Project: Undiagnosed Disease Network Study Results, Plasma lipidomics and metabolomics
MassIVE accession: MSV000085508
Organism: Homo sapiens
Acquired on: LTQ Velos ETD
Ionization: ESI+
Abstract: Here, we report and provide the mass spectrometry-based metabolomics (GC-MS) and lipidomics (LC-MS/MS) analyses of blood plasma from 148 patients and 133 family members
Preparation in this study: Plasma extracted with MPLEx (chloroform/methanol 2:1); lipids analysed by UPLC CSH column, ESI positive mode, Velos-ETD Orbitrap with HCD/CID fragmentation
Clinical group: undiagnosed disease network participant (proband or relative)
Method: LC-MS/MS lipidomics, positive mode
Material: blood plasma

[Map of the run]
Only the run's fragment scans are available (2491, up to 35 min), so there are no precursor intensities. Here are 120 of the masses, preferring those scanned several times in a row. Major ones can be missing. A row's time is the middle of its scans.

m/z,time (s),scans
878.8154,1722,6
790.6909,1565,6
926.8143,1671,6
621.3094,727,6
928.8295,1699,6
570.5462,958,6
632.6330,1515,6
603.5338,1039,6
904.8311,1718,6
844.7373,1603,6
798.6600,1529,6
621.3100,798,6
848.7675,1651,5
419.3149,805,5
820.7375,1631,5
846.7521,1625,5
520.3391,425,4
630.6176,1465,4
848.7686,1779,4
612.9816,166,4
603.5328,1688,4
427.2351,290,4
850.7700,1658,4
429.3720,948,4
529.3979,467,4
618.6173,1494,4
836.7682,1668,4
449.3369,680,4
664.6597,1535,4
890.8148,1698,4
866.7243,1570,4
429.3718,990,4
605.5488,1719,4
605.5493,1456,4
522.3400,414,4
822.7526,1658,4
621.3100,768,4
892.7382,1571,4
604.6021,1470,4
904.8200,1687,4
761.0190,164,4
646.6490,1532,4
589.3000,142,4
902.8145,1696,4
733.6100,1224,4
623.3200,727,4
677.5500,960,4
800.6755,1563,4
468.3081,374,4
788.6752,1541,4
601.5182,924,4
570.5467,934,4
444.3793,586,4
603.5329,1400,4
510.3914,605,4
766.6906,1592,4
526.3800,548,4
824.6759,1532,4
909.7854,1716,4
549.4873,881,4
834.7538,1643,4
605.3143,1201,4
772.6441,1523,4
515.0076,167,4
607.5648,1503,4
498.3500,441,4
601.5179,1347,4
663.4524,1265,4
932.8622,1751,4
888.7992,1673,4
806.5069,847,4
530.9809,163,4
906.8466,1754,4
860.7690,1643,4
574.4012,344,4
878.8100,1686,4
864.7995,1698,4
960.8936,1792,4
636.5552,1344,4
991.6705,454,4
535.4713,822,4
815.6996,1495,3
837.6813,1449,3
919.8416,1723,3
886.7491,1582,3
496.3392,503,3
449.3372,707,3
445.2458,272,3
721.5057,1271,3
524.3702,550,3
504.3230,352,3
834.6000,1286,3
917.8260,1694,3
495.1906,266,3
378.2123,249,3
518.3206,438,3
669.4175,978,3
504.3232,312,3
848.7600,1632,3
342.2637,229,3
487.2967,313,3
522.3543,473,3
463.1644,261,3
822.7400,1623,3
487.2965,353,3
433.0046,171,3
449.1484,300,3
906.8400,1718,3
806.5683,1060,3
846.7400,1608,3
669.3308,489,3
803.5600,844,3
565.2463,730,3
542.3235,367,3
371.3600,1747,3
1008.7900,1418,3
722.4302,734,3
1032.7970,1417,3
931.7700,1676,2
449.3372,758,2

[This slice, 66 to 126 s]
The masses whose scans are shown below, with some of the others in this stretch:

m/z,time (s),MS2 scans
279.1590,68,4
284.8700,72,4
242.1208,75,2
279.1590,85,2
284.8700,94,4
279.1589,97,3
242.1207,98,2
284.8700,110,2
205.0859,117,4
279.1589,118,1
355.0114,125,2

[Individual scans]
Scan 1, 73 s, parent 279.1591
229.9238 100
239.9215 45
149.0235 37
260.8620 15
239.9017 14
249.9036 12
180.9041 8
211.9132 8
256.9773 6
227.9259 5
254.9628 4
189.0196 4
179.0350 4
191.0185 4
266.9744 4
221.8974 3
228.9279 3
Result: Tentative composition C16H23O4+. Some main peaks are unassigned, so the spectrum may be mixed.

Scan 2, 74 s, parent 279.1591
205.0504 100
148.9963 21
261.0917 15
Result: Composition C16H23O4+; not identified further. This scan alone may not settle the call. Some main peaks are unassigned, so the spectrum may be mixed.

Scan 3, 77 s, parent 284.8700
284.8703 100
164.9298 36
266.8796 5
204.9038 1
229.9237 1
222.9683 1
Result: Reads as inorganic or metal-containing ion. Confidence 0.80.

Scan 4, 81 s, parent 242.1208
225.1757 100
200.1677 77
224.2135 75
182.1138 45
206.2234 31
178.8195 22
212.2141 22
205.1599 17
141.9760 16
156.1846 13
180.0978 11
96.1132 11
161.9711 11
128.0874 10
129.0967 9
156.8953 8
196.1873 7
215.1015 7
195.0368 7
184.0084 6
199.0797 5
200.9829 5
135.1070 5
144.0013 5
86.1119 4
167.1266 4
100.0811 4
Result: Tentative composition C12H20NO2S+. This scan alone may not settle the call. Some main peaks are unassigned, so the spectrum may be mixed.

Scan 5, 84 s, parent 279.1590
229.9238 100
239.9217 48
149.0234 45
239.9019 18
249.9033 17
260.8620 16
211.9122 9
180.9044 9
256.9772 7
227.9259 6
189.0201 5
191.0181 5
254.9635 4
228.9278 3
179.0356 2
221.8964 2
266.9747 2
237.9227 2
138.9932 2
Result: Tentative composition C16H23O4+. Some main peaks are unassigned, so the spectrum may be mixed.

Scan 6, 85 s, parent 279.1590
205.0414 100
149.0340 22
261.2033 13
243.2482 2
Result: Composition C16H23O4+; not identified further. This scan alone may not settle the call. Some main peaks are unassigned, so the spectrum may be mixed.

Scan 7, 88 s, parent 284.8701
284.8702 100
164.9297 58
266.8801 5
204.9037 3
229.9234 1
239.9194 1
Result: Reads as inorganic or metal-containing ion. Confidence 0.80.

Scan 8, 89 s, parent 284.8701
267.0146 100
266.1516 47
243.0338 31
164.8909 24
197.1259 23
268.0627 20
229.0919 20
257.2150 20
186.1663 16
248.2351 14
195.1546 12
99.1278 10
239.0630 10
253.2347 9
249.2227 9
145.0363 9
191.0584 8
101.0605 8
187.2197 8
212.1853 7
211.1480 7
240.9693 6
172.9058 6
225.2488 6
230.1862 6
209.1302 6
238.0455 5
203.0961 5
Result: Reads as inorganic or metal-containing ion. This scan alone may not settle the call. Confidence 0.78.

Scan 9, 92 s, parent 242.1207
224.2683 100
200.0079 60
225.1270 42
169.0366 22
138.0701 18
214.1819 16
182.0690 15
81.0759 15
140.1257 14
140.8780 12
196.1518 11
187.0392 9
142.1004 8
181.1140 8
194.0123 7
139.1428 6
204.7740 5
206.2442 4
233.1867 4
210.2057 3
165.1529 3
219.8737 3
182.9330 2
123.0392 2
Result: Tentative composition C12H20NO2S+. This scan alone may not settle the call. Some main peaks are unassigned, so the spectrum may be mixed.

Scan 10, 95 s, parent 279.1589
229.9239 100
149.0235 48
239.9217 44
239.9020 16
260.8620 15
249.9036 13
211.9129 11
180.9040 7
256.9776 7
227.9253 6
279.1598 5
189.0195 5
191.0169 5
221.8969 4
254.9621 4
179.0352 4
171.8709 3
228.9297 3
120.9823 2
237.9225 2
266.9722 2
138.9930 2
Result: Tentative composition C16H23O4+. Some main peaks are unassigned, so the spectrum may be mixed.

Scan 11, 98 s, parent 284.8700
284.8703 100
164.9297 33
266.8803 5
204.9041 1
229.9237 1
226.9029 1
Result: Reads as inorganic or metal-containing ion. Confidence 0.80.

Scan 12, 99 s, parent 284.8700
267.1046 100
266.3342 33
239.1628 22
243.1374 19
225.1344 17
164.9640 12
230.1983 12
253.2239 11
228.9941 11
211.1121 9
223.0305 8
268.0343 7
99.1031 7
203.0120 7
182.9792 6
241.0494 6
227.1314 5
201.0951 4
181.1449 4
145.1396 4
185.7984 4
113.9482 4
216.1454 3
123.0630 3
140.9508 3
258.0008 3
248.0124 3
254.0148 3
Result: Reads as inorganic or metal-containing ion. This scan alone may not settle the call. Confidence 0.78.

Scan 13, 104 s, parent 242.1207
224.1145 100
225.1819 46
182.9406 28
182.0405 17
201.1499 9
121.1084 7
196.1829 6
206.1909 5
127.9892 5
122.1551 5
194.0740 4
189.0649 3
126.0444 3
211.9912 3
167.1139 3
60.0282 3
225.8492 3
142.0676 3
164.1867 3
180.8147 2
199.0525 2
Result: Tentative composition C12H20NO2S+. This scan alone may not settle the call. Some main peaks are unassigned, so the spectrum may be mixed.

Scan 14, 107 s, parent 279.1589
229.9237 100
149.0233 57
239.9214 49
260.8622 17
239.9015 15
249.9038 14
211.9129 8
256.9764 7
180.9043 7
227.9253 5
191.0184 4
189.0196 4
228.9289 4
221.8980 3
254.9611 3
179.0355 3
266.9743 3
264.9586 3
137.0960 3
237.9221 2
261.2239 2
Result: Tentative composition C16H23O4+. Some main peaks are unassigned, so the spectrum may be mixed.

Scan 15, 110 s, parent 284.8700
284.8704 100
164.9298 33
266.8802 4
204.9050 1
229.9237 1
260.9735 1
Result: Reads as inorganic or metal-containing ion. Confidence 0.80.

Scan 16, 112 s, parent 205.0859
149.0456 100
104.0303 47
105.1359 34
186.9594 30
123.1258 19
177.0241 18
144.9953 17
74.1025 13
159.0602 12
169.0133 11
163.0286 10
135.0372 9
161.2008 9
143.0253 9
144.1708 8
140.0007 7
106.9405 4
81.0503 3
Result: Tentative composition C12H13O3+. This scan alone may not settle the call. Some main peaks are unassigned, so the spectrum may be mixed.

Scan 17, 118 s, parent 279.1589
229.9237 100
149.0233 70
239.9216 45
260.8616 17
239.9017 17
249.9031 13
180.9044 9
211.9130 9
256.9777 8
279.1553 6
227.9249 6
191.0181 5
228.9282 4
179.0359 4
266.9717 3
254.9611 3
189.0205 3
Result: Tentative composition C16H23O4+. Some main peaks are unassigned, so the spectrum may be mixed.

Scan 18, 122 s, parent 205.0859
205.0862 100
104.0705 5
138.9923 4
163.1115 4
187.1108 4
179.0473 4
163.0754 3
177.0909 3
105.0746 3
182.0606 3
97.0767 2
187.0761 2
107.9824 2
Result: Tentative composition C12H13O3+. This scan alone may not settle the call.

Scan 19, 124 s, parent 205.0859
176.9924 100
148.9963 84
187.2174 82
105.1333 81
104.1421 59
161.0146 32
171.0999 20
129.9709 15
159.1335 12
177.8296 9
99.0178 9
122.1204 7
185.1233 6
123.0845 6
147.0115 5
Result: Tentative composition C12H13O3+. This scan alone may not settle the call. Some main peaks are unassigned, so the spectrum may be mixed.

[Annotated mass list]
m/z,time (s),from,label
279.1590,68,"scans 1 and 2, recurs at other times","tentatively C16H23O4+ (the spectrum may be mixed) (perhaps background, or a peak's tail)"
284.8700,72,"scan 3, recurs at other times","probably an inorganic or metal-containing ion (perhaps background, or a peak's tail)"
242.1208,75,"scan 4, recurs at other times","tentatively C12H20NO2S+ (the spectrum may be mixed) (perhaps background, or a peak's tail)"
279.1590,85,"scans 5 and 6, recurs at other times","tentatively C16H23O4+ (the spectrum may be mixed) (perhaps background, or a peak's tail)"
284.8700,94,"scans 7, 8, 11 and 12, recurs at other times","probably an inorganic or metal-containing ion (perhaps background, or a peak's tail)"
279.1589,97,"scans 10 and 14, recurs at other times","tentatively C16H23O4+ (the spectrum may be mixed) (perhaps background, or a peak's tail)"
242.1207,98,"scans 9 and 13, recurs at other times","tentatively C12H20NO2S+ (the spectrum may be mixed) (perhaps background, or a peak's tail)"
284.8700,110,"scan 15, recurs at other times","probably an inorganic or metal-containing ion (perhaps background, or a peak's tail)"
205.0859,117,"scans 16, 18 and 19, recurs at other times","tentatively C12H13O3+ (the spectrum may be mixed) (perhaps background, or a peak's tail)"
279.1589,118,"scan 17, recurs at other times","tentatively C16H23O4+ (the spectrum may be mixed) (perhaps background, or a peak's tail)"
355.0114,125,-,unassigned